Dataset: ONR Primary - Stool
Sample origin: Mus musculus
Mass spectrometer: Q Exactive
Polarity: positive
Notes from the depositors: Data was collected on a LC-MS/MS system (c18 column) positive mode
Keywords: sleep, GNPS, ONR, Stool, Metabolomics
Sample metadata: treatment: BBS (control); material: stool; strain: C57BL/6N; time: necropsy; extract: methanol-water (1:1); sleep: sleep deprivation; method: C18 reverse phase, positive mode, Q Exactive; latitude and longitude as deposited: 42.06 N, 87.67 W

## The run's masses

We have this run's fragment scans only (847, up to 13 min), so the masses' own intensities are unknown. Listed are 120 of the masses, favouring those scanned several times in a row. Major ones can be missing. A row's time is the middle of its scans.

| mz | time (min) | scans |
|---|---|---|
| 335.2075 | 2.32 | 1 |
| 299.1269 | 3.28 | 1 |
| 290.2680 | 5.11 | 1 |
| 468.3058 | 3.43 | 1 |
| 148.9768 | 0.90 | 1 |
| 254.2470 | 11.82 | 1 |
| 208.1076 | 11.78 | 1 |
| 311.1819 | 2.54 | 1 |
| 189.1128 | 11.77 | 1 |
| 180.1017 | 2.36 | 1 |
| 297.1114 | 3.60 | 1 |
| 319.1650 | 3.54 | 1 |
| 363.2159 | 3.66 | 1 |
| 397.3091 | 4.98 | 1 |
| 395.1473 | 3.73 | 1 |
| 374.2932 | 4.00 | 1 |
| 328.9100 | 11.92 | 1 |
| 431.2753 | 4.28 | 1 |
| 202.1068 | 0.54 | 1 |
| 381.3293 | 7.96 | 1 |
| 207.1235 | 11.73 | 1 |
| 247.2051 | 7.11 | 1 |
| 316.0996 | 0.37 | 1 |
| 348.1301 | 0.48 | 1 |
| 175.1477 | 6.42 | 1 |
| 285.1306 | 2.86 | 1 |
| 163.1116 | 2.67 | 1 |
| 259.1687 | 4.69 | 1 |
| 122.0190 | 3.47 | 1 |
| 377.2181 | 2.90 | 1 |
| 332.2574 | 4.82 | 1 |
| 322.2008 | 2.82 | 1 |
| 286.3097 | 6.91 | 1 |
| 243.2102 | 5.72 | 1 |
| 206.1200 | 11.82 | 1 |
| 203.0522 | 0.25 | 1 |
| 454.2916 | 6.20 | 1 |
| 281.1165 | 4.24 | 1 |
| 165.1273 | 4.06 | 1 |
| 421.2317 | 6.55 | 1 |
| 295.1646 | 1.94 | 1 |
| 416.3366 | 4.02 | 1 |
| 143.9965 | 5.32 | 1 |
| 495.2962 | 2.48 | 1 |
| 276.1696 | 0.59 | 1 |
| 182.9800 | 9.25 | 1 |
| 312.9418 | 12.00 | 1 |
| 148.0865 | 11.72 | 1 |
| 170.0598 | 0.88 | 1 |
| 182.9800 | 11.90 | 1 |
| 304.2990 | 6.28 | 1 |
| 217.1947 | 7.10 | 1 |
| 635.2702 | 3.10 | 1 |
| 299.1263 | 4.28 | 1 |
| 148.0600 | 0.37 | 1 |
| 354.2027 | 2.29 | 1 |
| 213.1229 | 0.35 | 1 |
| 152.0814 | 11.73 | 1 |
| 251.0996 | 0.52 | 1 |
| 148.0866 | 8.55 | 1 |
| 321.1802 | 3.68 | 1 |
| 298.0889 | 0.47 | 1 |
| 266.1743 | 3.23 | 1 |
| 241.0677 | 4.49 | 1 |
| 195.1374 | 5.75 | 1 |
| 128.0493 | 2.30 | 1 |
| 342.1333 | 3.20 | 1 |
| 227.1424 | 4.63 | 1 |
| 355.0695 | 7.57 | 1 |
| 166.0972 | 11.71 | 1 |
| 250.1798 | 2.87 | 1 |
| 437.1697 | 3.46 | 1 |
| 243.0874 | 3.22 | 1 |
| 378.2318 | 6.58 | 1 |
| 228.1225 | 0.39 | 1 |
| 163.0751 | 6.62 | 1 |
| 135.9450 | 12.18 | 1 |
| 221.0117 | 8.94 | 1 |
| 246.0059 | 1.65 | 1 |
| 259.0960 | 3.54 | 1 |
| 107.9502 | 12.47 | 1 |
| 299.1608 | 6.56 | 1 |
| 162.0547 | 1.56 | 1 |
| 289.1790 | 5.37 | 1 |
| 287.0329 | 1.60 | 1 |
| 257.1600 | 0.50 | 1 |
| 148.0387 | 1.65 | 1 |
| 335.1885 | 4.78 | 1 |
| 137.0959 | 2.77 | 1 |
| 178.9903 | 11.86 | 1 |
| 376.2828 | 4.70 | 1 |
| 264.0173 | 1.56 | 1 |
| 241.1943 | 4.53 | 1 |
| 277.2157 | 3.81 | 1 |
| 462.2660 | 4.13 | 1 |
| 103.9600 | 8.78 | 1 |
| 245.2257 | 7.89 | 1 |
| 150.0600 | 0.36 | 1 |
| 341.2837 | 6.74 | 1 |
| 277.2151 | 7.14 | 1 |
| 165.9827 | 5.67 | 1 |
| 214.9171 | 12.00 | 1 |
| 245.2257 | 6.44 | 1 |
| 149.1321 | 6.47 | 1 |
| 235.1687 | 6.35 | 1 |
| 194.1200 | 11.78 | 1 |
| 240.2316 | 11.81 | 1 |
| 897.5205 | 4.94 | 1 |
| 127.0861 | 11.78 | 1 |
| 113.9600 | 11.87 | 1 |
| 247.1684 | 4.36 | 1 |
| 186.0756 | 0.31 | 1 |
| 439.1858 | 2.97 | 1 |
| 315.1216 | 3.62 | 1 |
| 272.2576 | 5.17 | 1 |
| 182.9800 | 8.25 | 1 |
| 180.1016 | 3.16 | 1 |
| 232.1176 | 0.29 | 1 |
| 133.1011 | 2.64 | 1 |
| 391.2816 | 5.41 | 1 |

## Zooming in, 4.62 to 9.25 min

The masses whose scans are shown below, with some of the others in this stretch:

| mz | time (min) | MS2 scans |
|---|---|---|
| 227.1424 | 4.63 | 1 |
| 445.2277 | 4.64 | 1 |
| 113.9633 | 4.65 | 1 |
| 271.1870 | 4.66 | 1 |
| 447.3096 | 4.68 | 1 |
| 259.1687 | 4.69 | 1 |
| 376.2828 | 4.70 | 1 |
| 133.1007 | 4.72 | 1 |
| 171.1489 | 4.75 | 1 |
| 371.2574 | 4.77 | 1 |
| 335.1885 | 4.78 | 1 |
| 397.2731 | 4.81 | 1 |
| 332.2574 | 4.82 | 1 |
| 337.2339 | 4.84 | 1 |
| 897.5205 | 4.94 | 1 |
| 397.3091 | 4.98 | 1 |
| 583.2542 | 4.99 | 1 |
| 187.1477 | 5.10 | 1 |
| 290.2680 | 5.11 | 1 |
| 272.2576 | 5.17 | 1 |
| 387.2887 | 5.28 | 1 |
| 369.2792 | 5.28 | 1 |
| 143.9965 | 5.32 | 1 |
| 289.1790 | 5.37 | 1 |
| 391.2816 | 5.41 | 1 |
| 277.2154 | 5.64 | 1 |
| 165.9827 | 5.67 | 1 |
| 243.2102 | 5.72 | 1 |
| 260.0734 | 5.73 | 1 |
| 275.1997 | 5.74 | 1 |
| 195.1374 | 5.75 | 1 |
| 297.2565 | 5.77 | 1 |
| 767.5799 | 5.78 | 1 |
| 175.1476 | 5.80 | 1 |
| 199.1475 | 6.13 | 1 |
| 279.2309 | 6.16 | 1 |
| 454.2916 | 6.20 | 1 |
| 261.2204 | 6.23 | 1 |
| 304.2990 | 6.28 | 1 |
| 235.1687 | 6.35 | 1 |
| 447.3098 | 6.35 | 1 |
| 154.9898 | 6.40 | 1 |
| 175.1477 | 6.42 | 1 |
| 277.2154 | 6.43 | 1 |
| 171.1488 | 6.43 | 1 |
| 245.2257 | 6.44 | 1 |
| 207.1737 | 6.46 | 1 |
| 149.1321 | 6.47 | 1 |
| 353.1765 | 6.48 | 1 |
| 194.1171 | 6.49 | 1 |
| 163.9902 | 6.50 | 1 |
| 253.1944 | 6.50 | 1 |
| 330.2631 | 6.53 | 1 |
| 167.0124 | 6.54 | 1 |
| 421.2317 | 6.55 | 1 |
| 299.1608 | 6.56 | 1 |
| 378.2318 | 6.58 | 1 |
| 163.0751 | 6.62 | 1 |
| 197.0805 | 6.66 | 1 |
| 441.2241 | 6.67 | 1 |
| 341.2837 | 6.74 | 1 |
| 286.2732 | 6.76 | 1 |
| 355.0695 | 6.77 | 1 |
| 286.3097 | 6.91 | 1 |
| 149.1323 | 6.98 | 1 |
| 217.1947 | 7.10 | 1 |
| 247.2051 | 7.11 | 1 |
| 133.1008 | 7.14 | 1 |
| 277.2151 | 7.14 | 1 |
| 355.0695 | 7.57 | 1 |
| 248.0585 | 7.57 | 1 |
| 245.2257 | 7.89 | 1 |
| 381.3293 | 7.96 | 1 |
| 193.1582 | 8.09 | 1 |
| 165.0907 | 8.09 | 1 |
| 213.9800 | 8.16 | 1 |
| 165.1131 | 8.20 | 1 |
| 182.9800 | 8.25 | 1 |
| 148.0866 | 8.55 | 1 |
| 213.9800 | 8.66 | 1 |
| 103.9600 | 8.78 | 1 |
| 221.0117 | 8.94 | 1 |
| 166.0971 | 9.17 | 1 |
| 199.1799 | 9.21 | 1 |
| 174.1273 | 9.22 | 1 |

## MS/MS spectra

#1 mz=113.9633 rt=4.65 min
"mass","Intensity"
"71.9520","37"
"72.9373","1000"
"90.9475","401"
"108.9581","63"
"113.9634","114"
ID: Probably not a sample metabolite as such: iron adduct ion, FeC2H4NO+. Confidence 0.97.

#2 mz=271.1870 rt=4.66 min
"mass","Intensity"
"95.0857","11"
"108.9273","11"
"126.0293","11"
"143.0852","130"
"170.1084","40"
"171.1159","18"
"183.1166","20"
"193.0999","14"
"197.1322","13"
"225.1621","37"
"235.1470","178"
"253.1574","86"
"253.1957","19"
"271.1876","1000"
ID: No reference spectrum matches. No formula scored well.

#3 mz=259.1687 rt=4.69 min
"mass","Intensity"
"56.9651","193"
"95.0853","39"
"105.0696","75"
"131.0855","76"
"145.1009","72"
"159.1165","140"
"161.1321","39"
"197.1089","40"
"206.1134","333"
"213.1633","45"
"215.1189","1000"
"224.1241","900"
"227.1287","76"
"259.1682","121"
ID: Best ion formula, uncertain: C17H23O2+. Some main peaks are unassigned, so the spectrum may be mixed.

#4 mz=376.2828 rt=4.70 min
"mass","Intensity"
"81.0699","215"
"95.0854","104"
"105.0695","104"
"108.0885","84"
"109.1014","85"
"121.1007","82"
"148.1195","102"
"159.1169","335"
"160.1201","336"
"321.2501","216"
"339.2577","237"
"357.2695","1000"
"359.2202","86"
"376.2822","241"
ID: Best ion formula, uncertain: C23H38NO3+.

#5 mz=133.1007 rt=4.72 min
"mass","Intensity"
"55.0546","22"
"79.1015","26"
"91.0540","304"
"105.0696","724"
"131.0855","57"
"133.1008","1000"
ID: Ion formula C10H13+; adduct and structure open. Confidence 1.00.
Annotated peaks:
133.1008: C10H13+ (precursor)
105.0696: C8H9+ (C2H4 lost)
91.0540: C7H7+ (C3H6 lost)

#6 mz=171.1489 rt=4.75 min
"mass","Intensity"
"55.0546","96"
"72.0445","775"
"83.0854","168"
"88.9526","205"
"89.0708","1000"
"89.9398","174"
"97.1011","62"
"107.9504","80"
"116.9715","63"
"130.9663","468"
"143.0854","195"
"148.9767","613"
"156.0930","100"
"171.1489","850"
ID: Tentatively 3-Cyclohexyl-1,1-dimethylurea, CN(C)C(=O)NC1CCCCC1 (C9H18N2O, [M+H]+). Confidence 0.58.
Structure candidates for C9H18N2O [M+H]+, most likely first:
3-Cyclohexyl-1,1-dimethylurea, CN(C)C(=O)NC1CCCCC1, p=0.58
something else, p=0.42
Annotated peaks:
171.1489: C9H19N2O+ (precursor)
97.1011: C7H13+ (C2H6N2O lost)
89.0708: C3H9N2O+ (C6H10 lost)
83.0854: C6H11+ (C3H8N2O lost)
72.0445: C3H6NO+ (C6H13N lost)
55.0546: C4H7+

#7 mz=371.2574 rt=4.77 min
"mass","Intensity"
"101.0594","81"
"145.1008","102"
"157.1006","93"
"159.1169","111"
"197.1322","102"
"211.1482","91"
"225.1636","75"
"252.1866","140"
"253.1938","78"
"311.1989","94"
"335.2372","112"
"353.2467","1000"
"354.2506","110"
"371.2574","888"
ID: Ion formula C24H35O3+; adduct and structure open. Confidence 1.00. Class: Steroids and steroid derivatives.
Annotated peaks:
371.2574: C24H35O3+ (precursor)
353.2467: C24H33O2+ (H2O lost)
335.2372: C24H31O+ (2 H2O lost)
311.1989: C21H27O2+ (C3H8O lost)
253.1938: C19H25+
252.1866: C19H24+•
225.1636: C17H21+
211.1482: C16H19+
197.1322: C15H17+
159.1169: C12H15+
157.1006: C12H13+
145.1008: C11H13+
101.0594: C5H9O2+

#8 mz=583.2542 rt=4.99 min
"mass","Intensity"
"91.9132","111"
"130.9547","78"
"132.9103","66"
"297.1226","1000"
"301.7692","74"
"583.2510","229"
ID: Ion formula C33H35N4O6+; adduct and structure open. Confidence 0.99.
Annotated peaks:
583.2510: C33H35N4O6+ (precursor)
297.1226: C17H17N2O3+

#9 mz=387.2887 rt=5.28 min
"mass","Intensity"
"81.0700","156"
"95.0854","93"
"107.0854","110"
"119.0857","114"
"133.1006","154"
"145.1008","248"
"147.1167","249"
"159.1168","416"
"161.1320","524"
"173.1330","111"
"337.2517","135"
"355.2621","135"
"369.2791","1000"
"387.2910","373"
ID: Ion formula C25H39O3+; adduct and structure open. Confidence 1.00.
Annotated peaks:
387.2910: C25H39O3+ (precursor)
369.2791: C25H37O2+ (H2O lost)
355.2621: C24H35O2+ (CH4O lost)
337.2517: C24H33O+
173.1330: C13H17+
161.1320: C12H17+
159.1168: C12H15+
147.1167: C11H15+
145.1008: C11H13+
133.1006: C10H13+
119.0857: C9H11+
107.0854: C8H11+
95.0854: C7H11+
81.0700: C6H9+

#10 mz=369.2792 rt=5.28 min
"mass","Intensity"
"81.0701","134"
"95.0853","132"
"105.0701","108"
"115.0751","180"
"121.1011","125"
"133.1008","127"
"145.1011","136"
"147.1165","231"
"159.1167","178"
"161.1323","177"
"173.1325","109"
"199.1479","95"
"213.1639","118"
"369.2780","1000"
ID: Ion formula C25H37O2+; adduct and structure open. Confidence 1.00. Class: Steroids and steroid derivatives.
Annotated peaks:
369.2780: C25H37O2+ (precursor)
213.1639: C16H21+
199.1479: C15H19+
173.1325: C13H17+
161.1323: C12H17+
159.1167: C12H15+
147.1165: C11H15+
145.1011: C11H13+
133.1008: C10H13+
121.1011: C9H13+
115.0751: C6H11O2+
105.0701: C8H9+
95.0853: C7H11+
81.0701: C6H9+

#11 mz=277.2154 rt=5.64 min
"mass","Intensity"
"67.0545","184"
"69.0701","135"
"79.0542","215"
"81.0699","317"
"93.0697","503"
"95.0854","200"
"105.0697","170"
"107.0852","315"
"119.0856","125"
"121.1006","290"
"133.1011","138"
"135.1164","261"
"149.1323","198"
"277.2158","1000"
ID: Ion formula C18H29O2+; adduct and structure open. Confidence 1.00.
Annotated peaks:
277.2158: C18H29O2+ (precursor)
149.1323: C11H17+
135.1164: C10H15+
133.1011: C10H13+
121.1006: C9H13+
119.0856: C9H11+
107.0852: C8H11+
105.0697: C8H9+
95.0854: C7H11+
93.0697: C7H9+
81.0699: C6H9+
79.0542: C6H7+
69.0701: C5H9+
67.0545: C5H7+

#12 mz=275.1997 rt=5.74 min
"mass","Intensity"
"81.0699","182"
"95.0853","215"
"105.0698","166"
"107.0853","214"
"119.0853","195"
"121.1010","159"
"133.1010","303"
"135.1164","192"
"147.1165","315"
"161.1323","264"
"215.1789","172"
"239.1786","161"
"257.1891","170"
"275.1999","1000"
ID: Ion formula C18H27O2+; adduct and structure open. Confidence 1.00. Class: Fatty Acyls.
Annotated peaks:
275.1999: C18H27O2+ (precursor)
257.1891: C18H25O+ (H2O lost)
239.1786: C18H23+ (2 H2O lost)
215.1789: C16H23+ (C2H4O2 lost)
161.1323: C12H17+
147.1165: C11H15+
135.1164: C10H15+
133.1010: C10H13+
121.1010: C9H13+
119.0853: C9H11+
107.0853: C8H11+
105.0698: C8H9+
95.0853: C7H11+
81.0699: C6H9+

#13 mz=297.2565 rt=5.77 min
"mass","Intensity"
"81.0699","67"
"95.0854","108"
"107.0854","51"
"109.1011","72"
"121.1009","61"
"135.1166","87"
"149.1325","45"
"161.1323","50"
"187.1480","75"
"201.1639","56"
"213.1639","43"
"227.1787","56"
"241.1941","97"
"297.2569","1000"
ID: Ion formula C22H33+; adduct and structure open. Confidence 0.94.
Annotated peaks:
297.2569: C22H33+ (precursor)
241.1941: C18H25+ (C4H8 lost)
227.1787: C17H23+ (C5H10 lost)
213.1639: C16H21+ (C6H12 lost)
201.1639: C15H21+ (C7H12 lost)
187.1480: C14H19+
161.1323: C12H17+
149.1325: C11H17+
135.1166: C10H15+
121.1009: C9H13+
109.1011: C8H13+
107.0854: C8H11+
95.0854: C7H11+
81.0699: C6H9+

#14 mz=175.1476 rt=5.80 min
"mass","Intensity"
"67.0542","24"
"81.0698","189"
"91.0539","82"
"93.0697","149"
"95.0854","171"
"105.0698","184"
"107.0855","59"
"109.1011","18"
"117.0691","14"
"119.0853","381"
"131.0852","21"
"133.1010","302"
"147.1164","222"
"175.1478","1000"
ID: Ion formula C13H19+; adduct and structure open. Confidence 1.00.
Annotated peaks:
175.1478: C13H19+ (precursor)
147.1164: C11H15+ (C2H4 lost)
133.1010: C10H13+ (C3H6 lost)
131.0852: C10H11+ (C3H8 lost)
119.0853: C9H11+ (C4H8 lost)
109.1011: C8H13+ (C5H6 lost)
107.0855: C8H11+ (C5H8 lost)
105.0698: C8H9+ (C5H10 lost)
95.0854: C7H11+ (C6H8 lost)
93.0697: C7H9+ (C6H10 lost)
91.0539: C7H7+ (C6H12 lost)
81.0698: C6H9+ (C7H10 lost)
67.0542: C5H7+

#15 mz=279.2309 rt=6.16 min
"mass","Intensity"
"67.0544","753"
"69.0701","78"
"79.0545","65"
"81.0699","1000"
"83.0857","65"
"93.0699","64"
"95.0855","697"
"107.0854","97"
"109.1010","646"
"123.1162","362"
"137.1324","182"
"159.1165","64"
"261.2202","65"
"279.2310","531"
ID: Ion formula C18H31O2+; adduct and structure open. Confidence 1.00. Class: Fatty Acyls.
Annotated peaks:
279.2310: C18H31O2+ (precursor)
261.2202: C18H29O+ (H2O lost)
137.1324: C10H17+
123.1162: C9H15+
109.1010: C8H13+
107.0854: C8H11+
95.0855: C7H11+
93.0699: C7H9+
83.0857: C6H11+
81.0699: C6H9+
79.0545: C6H7+
69.0701: C5H9+
67.0544: C5H7+

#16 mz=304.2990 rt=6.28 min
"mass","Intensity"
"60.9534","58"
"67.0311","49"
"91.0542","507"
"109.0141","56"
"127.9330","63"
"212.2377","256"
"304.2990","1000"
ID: Ion formula C21H38N+; adduct and structure open. Confidence 1.00. Class: Benzene and substituted derivatives.
Annotated peaks:
304.2990: C21H38N+ (precursor)
212.2377: C14H30N+ (C7H8 lost)
91.0542: C7H7+

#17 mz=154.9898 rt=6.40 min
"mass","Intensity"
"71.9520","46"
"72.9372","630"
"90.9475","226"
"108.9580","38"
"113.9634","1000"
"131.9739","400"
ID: Reads as inorganic or metal-containing ion. Confidence 0.80.

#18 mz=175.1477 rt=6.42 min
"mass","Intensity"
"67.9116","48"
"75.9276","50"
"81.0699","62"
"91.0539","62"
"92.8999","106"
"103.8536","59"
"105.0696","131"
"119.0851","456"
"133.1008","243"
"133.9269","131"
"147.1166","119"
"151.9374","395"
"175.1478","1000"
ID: Ion formula C13H19+; adduct and structure open. Confidence 1.00.
Annotated peaks:
175.1478: C13H19+ (precursor)
147.1166: C11H15+ (C2H4 lost)
133.1008: C10H13+ (C3H6 lost)
119.0851: C9H11+ (C4H8 lost)
105.0696: C8H9+ (C5H10 lost)
91.0539: C7H7+ (C6H12 lost)
81.0699: C6H9+ (C7H10 lost)

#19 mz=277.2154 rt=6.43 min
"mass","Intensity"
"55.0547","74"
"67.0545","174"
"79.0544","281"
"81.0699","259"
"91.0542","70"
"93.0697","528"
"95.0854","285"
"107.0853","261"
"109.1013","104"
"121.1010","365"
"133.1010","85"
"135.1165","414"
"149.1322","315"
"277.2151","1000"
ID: Ion formula C18H29O2+; adduct and structure open. Confidence 1.00. Class: Fatty Acyls.
Annotated peaks:
277.2151: C18H29O2+ (precursor)
149.1322: C11H17+
135.1165: C10H15+
133.1010: C10H13+
121.1010: C9H13+
109.1013: C8H13+
107.0853: C8H11+
95.0854: C7H11+
93.0697: C7H9+
91.0542: C7H7+
81.0699: C6H9+
79.0544: C6H7+
67.0545: C5H7+
55.0547: C4H7+

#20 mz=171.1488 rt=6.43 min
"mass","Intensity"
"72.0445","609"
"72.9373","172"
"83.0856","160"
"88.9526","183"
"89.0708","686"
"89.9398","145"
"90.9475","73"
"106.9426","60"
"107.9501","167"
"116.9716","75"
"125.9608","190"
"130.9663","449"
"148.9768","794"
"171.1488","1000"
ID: Best ion formula, uncertain: C9H19N2O+.

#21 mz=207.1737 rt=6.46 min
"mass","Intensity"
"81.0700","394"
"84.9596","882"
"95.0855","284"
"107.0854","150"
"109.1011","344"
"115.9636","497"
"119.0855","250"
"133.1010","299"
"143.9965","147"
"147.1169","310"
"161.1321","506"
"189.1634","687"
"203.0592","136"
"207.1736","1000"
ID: Ion formula C14H23O+; adduct and structure open. Confidence 0.92.
Annotated peaks:
207.1736: C14H23O+ (precursor)
189.1634: C14H21+ (H2O lost)
161.1321: C12H17+ (C2H6O lost)
147.1169: C11H15+ (C3H8O lost)
133.1010: C10H13+ (C4H10O lost)
119.0855: C9H11+ (C5H12O lost)
109.1011: C8H13+ (C6H10O lost)
107.0854: C8H11+
95.0855: C7H11+
81.0700: C6H9+

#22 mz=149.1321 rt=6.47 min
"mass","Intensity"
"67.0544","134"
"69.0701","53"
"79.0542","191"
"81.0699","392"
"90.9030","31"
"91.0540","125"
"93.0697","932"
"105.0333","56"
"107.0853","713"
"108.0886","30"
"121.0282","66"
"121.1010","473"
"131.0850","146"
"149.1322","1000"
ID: Ion formula C11H17+; adduct and structure open. Confidence 1.00.
Annotated peaks:
149.1322: C11H17+ (precursor)
121.1010: C9H13+ (C2H4 lost)
107.0853: C8H11+ (C3H6 lost)
93.0697: C7H9+ (C4H8 lost)
91.0540: C7H7+ (C4H10 lost)
81.0699: C6H9+ (C5H8 lost)
79.0542: C6H7+ (C5H10 lost)
69.0701: C5H9+ (C6H8 lost)
67.0544: C5H7+ (C6H10 lost)

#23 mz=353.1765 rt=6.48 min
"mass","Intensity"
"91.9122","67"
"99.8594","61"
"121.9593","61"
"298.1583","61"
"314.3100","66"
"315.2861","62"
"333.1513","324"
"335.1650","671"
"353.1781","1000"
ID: Ion formula C20H22FN4O+; adduct and structure open. This scan alone may not settle the call. Confidence 0.91.
Annotated peaks:
353.1781: C20H22FN4O+ (precursor)
335.1650: C20H20FN4+ (H2O lost)

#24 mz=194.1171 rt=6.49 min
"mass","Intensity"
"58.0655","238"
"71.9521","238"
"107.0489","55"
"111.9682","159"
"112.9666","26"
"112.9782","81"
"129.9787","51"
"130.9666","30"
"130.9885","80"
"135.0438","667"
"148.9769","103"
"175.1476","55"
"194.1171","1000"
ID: Likely formula C11H16NO2 ([M]+, ion C11H16NO2+). Confidence 0.80.
Structure candidates for C11H16NO2 [M]+, most likely first:
(4-carboxyphenyl)methyl-trimethylazanium, C[N+](C)(C)Cc1ccc(C(=O)O)cc1, p=0.48
(3-carboxyphenyl)methyl-trimethylazanium, C[N+](C)(C)Cc1cccc(C(=O)O)c1, p=0.03
something else, p=0.49
Annotated peaks:
194.1171: C11H16NO2+ (precursor)
135.0438: C8H7O2+ (C3H9N lost)
107.0489: C7H7O+ (C4H9NO lost)
58.0655: C3H8N+

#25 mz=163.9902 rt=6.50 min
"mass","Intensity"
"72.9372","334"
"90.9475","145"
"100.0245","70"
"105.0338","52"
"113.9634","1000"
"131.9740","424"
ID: Reads as inorganic or metal-containing ion. Confidence 0.80.

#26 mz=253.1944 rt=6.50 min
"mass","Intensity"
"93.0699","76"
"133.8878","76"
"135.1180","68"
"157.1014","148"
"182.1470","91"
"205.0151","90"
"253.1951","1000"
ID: Ion formula C19H25+; adduct and structure open. This scan alone may not settle the call.

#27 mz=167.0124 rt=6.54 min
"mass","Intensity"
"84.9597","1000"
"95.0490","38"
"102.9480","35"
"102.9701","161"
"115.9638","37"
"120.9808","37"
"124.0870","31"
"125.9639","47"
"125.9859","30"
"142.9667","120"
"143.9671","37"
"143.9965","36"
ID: Reads as inorganic or metal-containing ion. Confidence 0.80.

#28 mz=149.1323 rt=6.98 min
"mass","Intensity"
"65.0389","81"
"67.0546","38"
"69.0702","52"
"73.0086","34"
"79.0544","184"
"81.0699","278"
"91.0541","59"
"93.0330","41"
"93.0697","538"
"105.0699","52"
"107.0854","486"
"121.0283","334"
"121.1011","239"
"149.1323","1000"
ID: Ion formula C11H17+; adduct and structure open. Confidence 1.00.
Annotated peaks:
149.1323: C11H17+ (precursor)
121.1011: C9H13+ (C2H4 lost)
107.0854: C8H11+ (C3H6 lost)
105.0699: C8H9+ (C3H8 lost)
93.0697: C7H9+ (C4H8 lost)
91.0541: C7H7+ (C4H10 lost)
81.0699: C6H9+ (C5H8 lost)
79.0544: C6H7+ (C5H10 lost)
69.0702: C5H9+ (C6H8 lost)
67.0546: C5H7+ (C6H10 lost)
65.0389: C5H5+ (C6H12 lost)

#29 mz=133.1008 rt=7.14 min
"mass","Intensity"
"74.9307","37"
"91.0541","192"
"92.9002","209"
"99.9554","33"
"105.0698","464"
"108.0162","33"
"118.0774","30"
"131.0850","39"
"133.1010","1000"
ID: Ion formula C10H13+; adduct and structure open. Confidence 1.00.
Annotated peaks:
133.1010: C10H13+ (precursor)
105.0698: C8H9+ (C2H4 lost)
91.0541: C7H7+ (C3H6 lost)

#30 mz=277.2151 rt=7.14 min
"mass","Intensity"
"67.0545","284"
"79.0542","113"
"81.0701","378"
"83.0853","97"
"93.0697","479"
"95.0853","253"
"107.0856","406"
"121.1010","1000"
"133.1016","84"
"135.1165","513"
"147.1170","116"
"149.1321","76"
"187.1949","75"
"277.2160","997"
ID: Ion formula C18H29O2+; adduct and structure open. Confidence 1.00. Class: Fatty Acyls.
Annotated peaks:
277.2160: C18H29O2+ (precursor)
149.1321: C11H17+
147.1170: C11H15+
135.1165: C10H15+
133.1016: C10H13+
121.1010: C9H13+
107.0856: C8H11+
95.0853: C7H11+
93.0697: C7H9+
83.0853: C6H11+
81.0701: C6H9+
79.0542: C6H7+
67.0545: C5H7+

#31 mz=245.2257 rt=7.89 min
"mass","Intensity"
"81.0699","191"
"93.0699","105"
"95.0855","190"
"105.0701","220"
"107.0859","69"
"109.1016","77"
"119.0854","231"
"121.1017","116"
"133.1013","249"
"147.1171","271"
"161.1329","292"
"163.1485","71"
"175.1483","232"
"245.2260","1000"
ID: Ion formula C18H29+; adduct and structure open. Confidence 1.00.
Annotated peaks:
245.2260: C18H29+ (precursor)
175.1483: C13H19+ (C5H10 lost)
163.1485: C12H19+ (C6H10 lost)
161.1329: C12H17+ (C6H12 lost)
147.1171: C11H15+ (C7H14 lost)
133.1013: C10H13+
121.1017: C9H13+
119.0854: C9H11+
109.1016: C8H13+
107.0859: C8H11+
105.0701: C8H9+
95.0855: C7H11+
93.0699: C7H9+
81.0699: C6H9+

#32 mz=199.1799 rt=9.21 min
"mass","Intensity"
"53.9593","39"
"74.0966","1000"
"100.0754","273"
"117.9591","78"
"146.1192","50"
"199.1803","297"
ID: Likely formula C11H22N2O ([M+H]+, ion C11H23N2O+). Confidence 0.95. Class: Organic carbonic acids and derivatives.
Structure candidates for C11H22N2O [M+H]+, most likely first:
3-cyclohexyl-1,1-diethylurea, CCN(CC)C(=O)NC1CCCCC1, p=0.43
something else, p=0.57
Annotated peaks:
199.1803: C11H23N2O+ (precursor)
100.0754: C5H10NO+ (C6H13N lost)
74.0966: C4H12N+

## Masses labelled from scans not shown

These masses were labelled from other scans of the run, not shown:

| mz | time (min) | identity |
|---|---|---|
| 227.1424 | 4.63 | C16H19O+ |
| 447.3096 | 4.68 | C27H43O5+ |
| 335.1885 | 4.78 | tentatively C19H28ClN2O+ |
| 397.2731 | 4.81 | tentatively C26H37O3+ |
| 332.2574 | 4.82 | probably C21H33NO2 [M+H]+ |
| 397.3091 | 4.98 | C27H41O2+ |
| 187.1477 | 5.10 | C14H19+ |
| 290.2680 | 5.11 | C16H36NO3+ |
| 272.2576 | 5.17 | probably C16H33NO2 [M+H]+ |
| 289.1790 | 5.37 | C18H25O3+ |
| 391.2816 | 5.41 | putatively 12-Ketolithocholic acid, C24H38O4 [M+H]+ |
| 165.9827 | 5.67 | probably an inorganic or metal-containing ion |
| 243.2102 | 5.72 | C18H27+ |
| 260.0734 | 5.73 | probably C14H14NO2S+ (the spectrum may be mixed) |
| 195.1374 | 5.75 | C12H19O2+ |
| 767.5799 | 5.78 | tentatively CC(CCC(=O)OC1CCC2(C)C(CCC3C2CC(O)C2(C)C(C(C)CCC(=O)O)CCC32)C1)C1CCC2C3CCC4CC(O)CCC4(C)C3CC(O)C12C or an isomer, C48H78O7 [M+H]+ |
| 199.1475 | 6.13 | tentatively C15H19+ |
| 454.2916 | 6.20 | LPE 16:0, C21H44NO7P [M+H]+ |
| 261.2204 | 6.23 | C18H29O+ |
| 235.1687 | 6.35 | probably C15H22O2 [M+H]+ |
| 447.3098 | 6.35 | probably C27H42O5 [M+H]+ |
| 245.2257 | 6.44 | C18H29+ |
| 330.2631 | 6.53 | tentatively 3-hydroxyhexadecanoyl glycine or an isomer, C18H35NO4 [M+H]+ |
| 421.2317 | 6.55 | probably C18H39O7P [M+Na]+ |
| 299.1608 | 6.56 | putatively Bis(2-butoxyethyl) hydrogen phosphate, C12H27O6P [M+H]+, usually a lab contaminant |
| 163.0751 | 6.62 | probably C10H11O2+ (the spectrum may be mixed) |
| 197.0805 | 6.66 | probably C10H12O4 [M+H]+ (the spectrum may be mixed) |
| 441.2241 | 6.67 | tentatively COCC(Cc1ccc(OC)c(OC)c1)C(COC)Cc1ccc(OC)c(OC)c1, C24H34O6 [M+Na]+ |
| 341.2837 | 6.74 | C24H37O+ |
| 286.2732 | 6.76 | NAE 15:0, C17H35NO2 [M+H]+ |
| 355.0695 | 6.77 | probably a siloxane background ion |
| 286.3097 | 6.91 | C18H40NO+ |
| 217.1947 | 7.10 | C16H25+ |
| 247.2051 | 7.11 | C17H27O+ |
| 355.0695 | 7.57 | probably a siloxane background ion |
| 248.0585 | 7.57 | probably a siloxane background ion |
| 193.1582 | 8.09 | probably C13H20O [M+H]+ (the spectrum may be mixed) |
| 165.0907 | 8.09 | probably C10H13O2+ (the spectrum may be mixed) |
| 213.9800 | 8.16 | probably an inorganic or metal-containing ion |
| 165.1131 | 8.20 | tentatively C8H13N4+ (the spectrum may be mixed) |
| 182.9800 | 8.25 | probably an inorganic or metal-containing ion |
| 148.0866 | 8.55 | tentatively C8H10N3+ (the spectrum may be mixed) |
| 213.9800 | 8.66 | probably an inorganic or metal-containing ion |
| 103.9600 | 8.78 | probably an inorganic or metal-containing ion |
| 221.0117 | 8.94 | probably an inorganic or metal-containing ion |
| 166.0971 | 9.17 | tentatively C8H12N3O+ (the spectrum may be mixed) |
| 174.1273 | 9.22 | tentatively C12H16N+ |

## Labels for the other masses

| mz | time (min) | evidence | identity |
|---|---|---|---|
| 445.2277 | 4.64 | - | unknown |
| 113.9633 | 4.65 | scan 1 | probably an iron adduct ion |
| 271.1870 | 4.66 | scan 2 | unknown |
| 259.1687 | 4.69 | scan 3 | tentatively C17H23O2+ (the spectrum may be mixed) |
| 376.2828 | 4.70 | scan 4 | tentatively C23H38NO3+ |
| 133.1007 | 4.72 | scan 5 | C10H13+ |
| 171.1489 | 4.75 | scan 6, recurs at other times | tentatively 3-Cyclohexyl-1,1-dimethylurea, C9H18N2O [M+H]+ (perhaps background, or a peak's tail) |
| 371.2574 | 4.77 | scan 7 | C24H35O3+ |
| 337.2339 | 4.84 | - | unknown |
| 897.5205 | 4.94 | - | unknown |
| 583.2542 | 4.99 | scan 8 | C33H35N4O6+ |
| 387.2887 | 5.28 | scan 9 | C25H39O3+ |
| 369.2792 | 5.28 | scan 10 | C25H37O2+ |
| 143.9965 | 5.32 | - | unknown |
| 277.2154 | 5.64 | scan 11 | C18H29O2+ |
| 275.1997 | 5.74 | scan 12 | C18H27O2+ |
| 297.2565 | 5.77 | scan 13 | C22H33+ |
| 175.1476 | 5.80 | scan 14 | C13H19+ |
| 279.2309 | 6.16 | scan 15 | C18H31O2+ |
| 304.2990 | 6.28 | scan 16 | C21H38N+ |
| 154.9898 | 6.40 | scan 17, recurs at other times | probably an inorganic or metal-containing ion (perhaps background, or a peak's tail) |
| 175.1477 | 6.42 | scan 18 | C13H19+ |
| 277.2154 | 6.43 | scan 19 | C18H29O2+ |
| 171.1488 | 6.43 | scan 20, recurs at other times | tentatively C9H19N2O+ (perhaps background, or a peak's tail) |
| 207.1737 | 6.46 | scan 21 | C14H23O+ |
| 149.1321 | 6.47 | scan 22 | C11H17+ |
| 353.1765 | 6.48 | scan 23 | probably C20H22FN4O+ |
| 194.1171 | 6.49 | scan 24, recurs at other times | probably C11H16NO2 [M]+ (perhaps background, or a peak's tail) |
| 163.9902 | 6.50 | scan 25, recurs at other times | probably an inorganic or metal-containing ion (perhaps background, or a peak's tail) |
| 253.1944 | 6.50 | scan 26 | probably C19H25+ |
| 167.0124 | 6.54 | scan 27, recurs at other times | probably an inorganic or metal-containing ion (perhaps background, or a peak's tail) |
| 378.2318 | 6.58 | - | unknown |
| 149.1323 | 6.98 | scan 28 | C11H17+ |
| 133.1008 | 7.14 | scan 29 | C10H13+ |
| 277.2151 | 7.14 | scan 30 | C18H29O2+ |
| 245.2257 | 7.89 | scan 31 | C18H29+ |
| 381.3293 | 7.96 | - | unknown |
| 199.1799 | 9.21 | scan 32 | probably C11H22N2O [M+H]+ |